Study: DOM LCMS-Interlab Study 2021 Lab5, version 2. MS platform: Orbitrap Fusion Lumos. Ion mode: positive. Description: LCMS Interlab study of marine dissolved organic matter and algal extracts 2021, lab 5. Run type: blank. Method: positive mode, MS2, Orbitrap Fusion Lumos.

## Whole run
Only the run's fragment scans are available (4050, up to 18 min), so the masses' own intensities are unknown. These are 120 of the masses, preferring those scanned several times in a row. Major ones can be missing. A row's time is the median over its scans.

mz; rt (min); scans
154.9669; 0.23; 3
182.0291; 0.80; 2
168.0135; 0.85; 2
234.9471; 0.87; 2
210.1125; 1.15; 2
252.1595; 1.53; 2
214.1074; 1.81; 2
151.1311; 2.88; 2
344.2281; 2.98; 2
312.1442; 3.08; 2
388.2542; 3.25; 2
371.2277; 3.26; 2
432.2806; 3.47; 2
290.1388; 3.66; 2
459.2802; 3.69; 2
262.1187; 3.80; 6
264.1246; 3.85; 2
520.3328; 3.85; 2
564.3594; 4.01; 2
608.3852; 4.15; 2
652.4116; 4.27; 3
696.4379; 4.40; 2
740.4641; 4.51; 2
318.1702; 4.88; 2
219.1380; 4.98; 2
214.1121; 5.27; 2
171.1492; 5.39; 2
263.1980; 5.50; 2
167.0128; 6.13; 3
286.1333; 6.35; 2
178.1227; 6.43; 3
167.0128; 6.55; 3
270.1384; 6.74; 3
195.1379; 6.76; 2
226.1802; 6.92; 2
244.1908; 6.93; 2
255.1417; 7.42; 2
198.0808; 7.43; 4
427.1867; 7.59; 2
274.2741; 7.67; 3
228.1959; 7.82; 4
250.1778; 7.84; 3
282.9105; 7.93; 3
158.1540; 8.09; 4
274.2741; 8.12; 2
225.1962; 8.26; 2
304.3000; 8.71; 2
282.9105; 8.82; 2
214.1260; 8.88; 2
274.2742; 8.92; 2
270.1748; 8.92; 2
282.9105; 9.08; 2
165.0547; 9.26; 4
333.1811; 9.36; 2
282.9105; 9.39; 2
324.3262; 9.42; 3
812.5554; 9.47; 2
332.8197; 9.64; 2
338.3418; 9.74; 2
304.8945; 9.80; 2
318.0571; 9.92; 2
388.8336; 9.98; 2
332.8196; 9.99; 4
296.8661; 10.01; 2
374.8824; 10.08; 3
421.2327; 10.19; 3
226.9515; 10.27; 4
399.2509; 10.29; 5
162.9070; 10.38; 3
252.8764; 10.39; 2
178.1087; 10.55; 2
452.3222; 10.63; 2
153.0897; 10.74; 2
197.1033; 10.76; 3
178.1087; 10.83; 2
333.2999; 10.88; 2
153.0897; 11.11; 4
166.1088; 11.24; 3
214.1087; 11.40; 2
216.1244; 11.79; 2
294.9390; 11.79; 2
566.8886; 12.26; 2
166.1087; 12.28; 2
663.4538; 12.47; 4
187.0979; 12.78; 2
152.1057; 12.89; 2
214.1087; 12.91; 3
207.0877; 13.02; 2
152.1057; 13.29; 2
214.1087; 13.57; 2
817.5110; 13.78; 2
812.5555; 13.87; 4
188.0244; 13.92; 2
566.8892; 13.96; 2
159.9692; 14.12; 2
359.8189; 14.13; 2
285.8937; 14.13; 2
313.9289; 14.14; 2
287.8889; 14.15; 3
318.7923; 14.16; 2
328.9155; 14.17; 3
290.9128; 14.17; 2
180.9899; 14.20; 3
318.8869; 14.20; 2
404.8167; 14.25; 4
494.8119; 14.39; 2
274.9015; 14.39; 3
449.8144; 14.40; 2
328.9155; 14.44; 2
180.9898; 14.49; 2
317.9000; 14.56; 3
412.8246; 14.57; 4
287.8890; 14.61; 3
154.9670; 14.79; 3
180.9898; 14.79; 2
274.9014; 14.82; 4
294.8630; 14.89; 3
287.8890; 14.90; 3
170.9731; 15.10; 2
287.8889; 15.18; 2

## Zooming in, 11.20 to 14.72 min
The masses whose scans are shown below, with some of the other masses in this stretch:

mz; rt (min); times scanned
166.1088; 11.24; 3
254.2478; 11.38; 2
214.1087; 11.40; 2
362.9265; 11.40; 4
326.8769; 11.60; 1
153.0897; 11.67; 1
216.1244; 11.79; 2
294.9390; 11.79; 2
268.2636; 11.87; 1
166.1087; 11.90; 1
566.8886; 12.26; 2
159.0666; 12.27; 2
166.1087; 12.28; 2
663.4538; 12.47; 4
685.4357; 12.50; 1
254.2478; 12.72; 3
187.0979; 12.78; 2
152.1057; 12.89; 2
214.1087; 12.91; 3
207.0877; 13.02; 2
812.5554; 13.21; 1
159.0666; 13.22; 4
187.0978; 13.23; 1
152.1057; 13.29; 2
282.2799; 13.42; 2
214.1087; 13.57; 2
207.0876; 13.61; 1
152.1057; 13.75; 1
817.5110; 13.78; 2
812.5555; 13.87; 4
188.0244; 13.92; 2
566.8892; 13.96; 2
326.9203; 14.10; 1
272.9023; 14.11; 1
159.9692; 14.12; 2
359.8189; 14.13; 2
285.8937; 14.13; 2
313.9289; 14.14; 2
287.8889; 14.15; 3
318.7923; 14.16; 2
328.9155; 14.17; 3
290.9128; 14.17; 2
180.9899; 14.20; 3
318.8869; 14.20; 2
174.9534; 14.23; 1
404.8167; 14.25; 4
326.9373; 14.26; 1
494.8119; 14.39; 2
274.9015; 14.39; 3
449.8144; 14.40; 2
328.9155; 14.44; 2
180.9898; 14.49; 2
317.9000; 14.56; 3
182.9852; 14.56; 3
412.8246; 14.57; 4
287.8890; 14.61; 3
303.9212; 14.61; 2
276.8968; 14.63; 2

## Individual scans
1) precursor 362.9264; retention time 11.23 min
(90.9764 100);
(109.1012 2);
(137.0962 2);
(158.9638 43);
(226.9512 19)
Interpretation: Likely salt cluster ion. Estimated probability 0.80.

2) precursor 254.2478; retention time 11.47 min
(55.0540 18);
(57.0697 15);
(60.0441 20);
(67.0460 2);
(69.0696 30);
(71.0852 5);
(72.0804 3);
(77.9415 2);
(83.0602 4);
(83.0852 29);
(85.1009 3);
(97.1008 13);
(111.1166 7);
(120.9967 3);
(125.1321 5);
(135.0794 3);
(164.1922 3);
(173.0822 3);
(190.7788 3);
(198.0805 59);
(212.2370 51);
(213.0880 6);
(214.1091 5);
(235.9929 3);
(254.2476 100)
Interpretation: The ion is C16H32NO+. Estimated probability 0.99.
Peaks:
  254.2476 C16H32NO+ precursor
  212.2370 C14H30N+ (C2H2O lost)
  125.1321 C9H17+ (C7H15NO lost)
  111.1166 C8H15+ (C8H17NO lost)
  97.1008 C7H13+ (C9H19NO lost)
  85.1009 C6H13+ (C10H19NO lost)
  83.0852 C6H11+ (C10H21NO lost)
  72.0804 C4H10N+ (C12H22O lost)
  71.0852 C5H11+ (C11H21NO lost)
  69.0696 C5H9+ (C11H23NO lost)
  60.0441 C2H6NO+ (C14H26 lost)
  57.0697 C4H9+ (C12H23NO lost)
  55.0540 C4H7+ (C12H25NO lost)

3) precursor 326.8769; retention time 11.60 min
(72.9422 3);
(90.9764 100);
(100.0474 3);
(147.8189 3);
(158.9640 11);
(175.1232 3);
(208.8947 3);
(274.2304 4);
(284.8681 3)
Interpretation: Likely inorganic or metal-containing ion. Estimated probability 0.65.

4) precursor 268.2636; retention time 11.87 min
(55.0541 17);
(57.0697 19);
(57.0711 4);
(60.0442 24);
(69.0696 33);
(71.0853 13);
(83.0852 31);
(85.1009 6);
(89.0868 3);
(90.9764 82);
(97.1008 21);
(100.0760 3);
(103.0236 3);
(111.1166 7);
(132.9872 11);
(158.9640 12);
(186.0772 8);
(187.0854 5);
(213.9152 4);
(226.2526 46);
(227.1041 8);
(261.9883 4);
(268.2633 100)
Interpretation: Best ion formula, uncertain: C17H34NO+. Estimated probability 0.80.
Peaks:
  268.2633 C17H34NO+ precursor
  226.2526 C15H32N+ (C2H2O lost)
  111.1166 C8H15+ (C9H19NO lost)
  100.0760 C5H10NO+ (C12H24 lost)
  97.1008 C7H13+ (C10H21NO lost)
  85.1009 C6H13+ (C11H21NO lost)
  83.0852 C6H11+ (C11H23NO lost)
  71.0853 C5H11+ (C12H23NO lost)
  69.0696 C5H9+ (C12H25NO lost)
  60.0442 C2H6NO+
  57.0697 C4H9+
  55.0541 C4H7+
Possible structures for C17H33NO [M+H]+ (probability):
  N-[(E)-pentadec-2-enyl]acetamide, CCCCCCCCCCCCC=CCNC(C)=O 0.21
  other 0.79

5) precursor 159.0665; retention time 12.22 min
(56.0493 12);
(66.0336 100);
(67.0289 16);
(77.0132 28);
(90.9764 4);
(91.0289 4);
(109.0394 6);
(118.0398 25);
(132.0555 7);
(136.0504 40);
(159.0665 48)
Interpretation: Ion C8H7N4+, likely [M+H]+ of C8H6N4; structure open. Estimated probability 0.71.
Peaks:
  159.0665 C8H7N4+ precursor
  132.0555 C7H6N3+ (HCN lost)
  118.0398 C6H4N3+ (C2H3N lost)
  91.0289 C5H3N2+ (C3H4N2 lost)
  77.0132 C4HN2+ (C4H6N2 lost)
  67.0289 C3H3N2+ (C5H4N2 lost)
  66.0336 C4H4N+ (C4H3N3 lost)

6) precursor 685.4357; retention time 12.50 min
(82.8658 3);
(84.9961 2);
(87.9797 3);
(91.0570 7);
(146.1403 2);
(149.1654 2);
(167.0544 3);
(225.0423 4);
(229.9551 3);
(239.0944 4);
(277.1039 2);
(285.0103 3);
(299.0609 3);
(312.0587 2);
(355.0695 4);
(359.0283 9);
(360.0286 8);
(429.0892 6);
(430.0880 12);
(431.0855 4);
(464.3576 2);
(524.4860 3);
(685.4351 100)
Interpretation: The ion is C42H63NaO4P+. This ion alone may not settle the call.

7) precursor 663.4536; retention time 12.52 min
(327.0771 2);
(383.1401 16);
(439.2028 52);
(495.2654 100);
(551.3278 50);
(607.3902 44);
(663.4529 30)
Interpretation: Tris(2,4-di-tert-butylphenyl)phosphate, C42H63O4P, [M+H]+, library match (level 2). SMILES CC(C)(C)c1ccc(OP(=O)(Oc2ccc(C(C)(C)C)cc2C(C)(C)C)Oc2ccc(C(C)(C)C)cc2C(C)(C)C)c(C(C)(C)C)c1. (Organic acids and derivatives > Organic phosphoric acids and derivatives).
Peaks:
  663.4529 C42H64O4P+ precursor
  607.3902 C38H56O4P+ (C4H8 lost)
  551.3278 C34H48O4P+ (C8H16 lost)
  495.2654 C30H40O4P+ (C12H24 lost)
  439.2028 C26H32O4P+
  383.1401 C22H24O4P+

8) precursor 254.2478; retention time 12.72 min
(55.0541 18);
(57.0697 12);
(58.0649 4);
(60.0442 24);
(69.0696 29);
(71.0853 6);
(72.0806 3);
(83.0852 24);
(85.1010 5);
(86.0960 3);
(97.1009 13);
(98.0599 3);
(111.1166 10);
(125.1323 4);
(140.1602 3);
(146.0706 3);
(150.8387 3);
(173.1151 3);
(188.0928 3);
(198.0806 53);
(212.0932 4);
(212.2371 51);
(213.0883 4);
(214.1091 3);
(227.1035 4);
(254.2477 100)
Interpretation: The ion is C16H32NO+. Estimated probability 0.99.
Peaks:
  254.2477 C16H32NO+ precursor
  212.2371 C14H30N+ (C2H2O lost)
  125.1323 C9H17+ (C7H15NO lost)
  111.1166 C8H15+ (C8H17NO lost)
  98.0599 C5H8NO+ (C11H24 lost)
  97.1009 C7H13+ (C9H19NO lost)
  86.0960 C5H12N+ (C11H20O lost)
  85.1010 C6H13+ (C10H19NO lost)
  83.0852 C6H11+ (C10H21NO lost)
  72.0806 C4H10N+ (C12H22O lost)
  71.0853 C5H11+ (C11H21NO lost)
  69.0696 C5H9+ (C11H23NO lost)
  60.0442 C2H6NO+ (C14H26 lost)
  58.0649 C3H8N+ (C13H24O lost)
  57.0697 C4H9+ (C12H23NO lost)
  55.0541 C4H7+ (C12H25NO lost)

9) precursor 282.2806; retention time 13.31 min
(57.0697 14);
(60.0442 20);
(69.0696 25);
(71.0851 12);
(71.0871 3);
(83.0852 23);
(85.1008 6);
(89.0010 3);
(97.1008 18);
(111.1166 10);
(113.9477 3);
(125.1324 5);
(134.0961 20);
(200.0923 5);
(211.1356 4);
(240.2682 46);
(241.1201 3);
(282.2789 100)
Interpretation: Fragments with one fitting formula: 125.1324 C9H17+, 111.1166 C8H15+, 97.1008 C7H13+, 85.1008 C6H13+, 83.0852 C6H11+, 71.0851 C5H11+, 69.0696 C5H9+, 60.0442 C2H6NO+, 57.0697 C4H9+. No formula scored well. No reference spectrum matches.

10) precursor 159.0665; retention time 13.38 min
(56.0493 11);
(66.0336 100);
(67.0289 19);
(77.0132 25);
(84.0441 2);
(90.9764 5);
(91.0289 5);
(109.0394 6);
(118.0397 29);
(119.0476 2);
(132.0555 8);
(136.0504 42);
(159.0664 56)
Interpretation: Ion C8H7N4+, likely [M+H]+ of C8H6N4; structure open. Estimated probability 0.71.
Peaks:
  159.0664 C8H7N4+ precursor
  132.0555 C7H6N3+ (HCN lost)
  118.0397 C6H4N3+ (C2H3N lost)
  91.0289 C5H3N2+ (C3H4N2 lost)
  77.0132 C4HN2+ (C4H6N2 lost)
  67.0289 C3H3N2+ (C5H4N2 lost)
  66.0336 C4H4N+ (C4H3N3 lost)

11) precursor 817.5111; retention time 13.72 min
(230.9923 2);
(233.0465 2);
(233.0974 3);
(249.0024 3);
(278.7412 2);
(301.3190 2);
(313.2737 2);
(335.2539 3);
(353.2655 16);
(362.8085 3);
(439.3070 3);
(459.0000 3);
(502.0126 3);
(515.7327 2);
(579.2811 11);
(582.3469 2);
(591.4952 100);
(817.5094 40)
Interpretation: A weak lead: SQDG 32:0, C41H78O12S, [M+Na]+. Estimated probability 0.68.
Peaks:
  817.5094 C41H78NaO12S+ precursor
  591.4952 C35H68NaO5+
  353.2655 C19H38NaO4+

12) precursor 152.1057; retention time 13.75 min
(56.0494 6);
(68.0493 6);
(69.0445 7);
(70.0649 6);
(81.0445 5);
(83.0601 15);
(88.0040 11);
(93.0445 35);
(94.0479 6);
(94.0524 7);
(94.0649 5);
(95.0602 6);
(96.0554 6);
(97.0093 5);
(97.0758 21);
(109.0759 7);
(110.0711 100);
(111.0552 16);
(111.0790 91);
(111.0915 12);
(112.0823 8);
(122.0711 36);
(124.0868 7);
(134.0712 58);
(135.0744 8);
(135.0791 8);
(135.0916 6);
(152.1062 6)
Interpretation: Fragments with one fitting formula: 124.0868 C6H10N3+, 122.0711 C6H8N3+, 111.0915 C6H11N2+, 110.0711 C5H8N3+, 109.0759 C6H9N2+, 97.0758 C5H9N2+, 96.0554 C4H6N3+, 95.0602 C5H7N2+, 94.0649 C6H8N+, 93.0445 C5H5N2+, 83.0601 C4H7N2+, 81.0445 C4H5N2+, 70.0649 C4H8N+, 68.0493 C4H6N+, 56.0494 C3H6N+. No formula scored well. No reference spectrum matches.

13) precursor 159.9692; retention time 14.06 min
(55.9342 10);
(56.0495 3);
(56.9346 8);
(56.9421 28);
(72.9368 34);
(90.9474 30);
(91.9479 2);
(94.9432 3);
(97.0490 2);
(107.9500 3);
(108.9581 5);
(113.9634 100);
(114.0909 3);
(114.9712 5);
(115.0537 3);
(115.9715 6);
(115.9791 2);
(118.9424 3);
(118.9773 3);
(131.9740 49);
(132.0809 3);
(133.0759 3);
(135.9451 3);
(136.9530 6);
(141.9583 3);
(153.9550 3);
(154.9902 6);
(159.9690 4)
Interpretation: Likely inorganic or metal-containing ion. Estimated probability 0.80.

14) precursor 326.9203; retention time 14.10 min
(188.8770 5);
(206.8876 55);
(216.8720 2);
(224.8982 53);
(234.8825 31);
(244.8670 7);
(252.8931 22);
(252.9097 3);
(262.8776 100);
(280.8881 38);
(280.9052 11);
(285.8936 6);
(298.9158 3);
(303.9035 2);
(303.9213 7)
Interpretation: Likely inorganic or metal-containing ion. Estimated probability 0.80.

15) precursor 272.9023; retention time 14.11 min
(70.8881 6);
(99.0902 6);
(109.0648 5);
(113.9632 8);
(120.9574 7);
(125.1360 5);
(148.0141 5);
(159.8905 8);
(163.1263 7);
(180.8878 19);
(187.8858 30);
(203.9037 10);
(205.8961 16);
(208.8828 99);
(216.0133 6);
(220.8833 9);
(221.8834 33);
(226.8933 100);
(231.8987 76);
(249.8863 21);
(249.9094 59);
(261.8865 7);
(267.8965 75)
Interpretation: Likely inorganic or metal-containing ion. Estimated probability 0.80.

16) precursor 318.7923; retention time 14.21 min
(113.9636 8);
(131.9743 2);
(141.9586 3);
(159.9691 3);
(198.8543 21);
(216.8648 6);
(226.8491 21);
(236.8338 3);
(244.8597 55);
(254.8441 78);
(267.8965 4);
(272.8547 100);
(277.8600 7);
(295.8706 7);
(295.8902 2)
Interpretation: Likely inorganic or metal-containing ion. Estimated probability 0.80.

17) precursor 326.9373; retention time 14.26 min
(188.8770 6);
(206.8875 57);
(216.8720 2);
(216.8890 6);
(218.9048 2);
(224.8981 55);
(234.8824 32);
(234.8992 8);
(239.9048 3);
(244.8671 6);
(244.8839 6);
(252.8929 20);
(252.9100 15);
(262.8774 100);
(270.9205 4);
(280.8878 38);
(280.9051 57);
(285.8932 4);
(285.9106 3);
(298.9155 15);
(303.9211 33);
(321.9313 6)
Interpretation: Likely inorganic or metal-containing ion. Estimated probability 0.80.

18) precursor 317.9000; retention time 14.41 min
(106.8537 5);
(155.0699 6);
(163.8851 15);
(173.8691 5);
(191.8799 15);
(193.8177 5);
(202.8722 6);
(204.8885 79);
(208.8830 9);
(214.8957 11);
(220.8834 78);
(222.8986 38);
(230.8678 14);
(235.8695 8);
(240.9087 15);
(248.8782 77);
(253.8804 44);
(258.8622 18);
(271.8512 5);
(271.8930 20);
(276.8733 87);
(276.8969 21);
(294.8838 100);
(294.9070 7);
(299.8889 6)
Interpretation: Likely inorganic or metal-containing ion. Estimated probability 0.80.

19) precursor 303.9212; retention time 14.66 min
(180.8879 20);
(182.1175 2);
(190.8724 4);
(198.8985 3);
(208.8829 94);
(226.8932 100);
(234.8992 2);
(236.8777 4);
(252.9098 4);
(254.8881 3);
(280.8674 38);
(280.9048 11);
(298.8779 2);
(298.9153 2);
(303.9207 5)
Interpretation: Likely inorganic or metal-containing ion. Estimated probability 0.80.

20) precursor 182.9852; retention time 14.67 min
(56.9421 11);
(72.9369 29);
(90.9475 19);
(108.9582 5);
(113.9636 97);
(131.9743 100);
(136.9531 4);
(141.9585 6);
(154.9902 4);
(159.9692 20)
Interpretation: Likely inorganic or metal-containing ion. Estimated probability 0.80.

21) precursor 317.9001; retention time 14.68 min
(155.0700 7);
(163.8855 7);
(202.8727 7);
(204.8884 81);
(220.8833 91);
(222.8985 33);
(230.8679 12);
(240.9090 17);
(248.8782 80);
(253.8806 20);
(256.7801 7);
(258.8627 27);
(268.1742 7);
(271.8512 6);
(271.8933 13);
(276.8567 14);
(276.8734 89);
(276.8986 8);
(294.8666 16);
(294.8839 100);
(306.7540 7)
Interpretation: Likely inorganic or metal-containing ion. Estimated probability 0.80.

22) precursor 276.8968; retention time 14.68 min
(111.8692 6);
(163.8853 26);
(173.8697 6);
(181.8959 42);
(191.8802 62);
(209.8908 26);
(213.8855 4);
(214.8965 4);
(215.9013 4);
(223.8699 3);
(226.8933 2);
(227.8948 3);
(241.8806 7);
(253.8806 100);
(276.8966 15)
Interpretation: Likely inorganic or metal-containing ion. Estimated probability 0.80.

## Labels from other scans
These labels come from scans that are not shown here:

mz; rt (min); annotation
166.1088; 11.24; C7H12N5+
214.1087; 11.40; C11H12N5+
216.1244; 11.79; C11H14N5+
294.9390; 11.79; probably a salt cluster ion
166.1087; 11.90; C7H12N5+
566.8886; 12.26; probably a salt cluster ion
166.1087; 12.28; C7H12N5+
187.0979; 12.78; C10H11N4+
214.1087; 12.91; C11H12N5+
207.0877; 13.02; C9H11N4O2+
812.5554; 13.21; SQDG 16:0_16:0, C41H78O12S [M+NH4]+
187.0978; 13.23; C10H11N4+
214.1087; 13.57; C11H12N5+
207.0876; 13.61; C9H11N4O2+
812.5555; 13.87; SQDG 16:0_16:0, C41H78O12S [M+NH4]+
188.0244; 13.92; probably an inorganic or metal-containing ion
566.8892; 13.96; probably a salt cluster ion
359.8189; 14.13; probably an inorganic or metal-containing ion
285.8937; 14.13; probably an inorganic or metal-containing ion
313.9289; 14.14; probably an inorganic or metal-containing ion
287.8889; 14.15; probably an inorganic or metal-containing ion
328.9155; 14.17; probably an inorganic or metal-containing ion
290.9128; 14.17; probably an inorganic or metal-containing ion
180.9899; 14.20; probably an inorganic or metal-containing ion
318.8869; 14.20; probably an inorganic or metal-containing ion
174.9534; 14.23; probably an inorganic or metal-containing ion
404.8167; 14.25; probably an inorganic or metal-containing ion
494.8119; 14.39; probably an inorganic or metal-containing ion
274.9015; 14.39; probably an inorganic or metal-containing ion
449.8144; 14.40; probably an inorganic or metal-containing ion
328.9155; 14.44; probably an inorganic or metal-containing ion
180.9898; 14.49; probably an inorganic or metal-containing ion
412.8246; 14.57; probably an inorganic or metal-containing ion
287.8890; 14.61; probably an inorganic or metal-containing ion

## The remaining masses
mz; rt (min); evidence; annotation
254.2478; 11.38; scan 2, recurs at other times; C16H32NO+ (perhaps background, or a peak's tail)
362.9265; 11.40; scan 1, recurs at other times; probably a salt cluster ion (perhaps background, or a peak's tail)
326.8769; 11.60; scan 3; probably an inorganic or metal-containing ion
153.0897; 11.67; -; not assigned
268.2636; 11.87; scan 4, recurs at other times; tentatively C17H34NO+ (perhaps background, or a peak's tail)
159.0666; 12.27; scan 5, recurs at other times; probably C8H6N4 [M+H]+ (perhaps background, or a peak's tail)
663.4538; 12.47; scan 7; putatively Tris(2,4-di-tert-butylphenyl)phosphate, C42H63O4P [M+H]+, usually a lab contaminant
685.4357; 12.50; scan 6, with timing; probably [M+Na]+ of the molecule that gives 663.4538 (putatively Tris(2,4-di-tert-butylphenyl)phosphate), usually a lab contaminant
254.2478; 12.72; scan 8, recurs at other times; C16H32NO+ (perhaps background, or a peak's tail)
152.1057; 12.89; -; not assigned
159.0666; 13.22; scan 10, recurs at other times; probably C8H6N4 [M+H]+ (perhaps background, or a peak's tail)
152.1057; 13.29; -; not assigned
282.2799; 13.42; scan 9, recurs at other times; not assigned (perhaps background, or a peak's tail)
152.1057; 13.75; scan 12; not assigned
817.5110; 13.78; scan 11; tentatively SQDG 32:0, C41H78O12S [M+Na]+
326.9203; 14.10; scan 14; probably an inorganic or metal-containing ion
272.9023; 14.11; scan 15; probably an inorganic or metal-containing ion
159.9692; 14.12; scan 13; probably an inorganic or metal-containing ion
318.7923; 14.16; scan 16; probably an inorganic or metal-containing ion
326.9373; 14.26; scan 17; probably an inorganic or metal-containing ion
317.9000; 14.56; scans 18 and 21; probably an inorganic or metal-containing ion
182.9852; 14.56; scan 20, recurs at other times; probably an inorganic or metal-containing ion (perhaps background, or a peak's tail)
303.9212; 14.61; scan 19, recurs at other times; probably an inorganic or metal-containing ion (perhaps background, or a peak's tail)
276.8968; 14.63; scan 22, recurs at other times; probably an inorganic or metal-containing ion (perhaps background, or a peak's tail)

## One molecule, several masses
- At 12.47 min, 2 masses probably come from one molecule, putatively Tris(2,4-di-tert-butylphenyl)phosphate (C42H63O4P), usually a lab contaminant: 663.4538 [M+H]+ and 685.4357 [M+Na]+.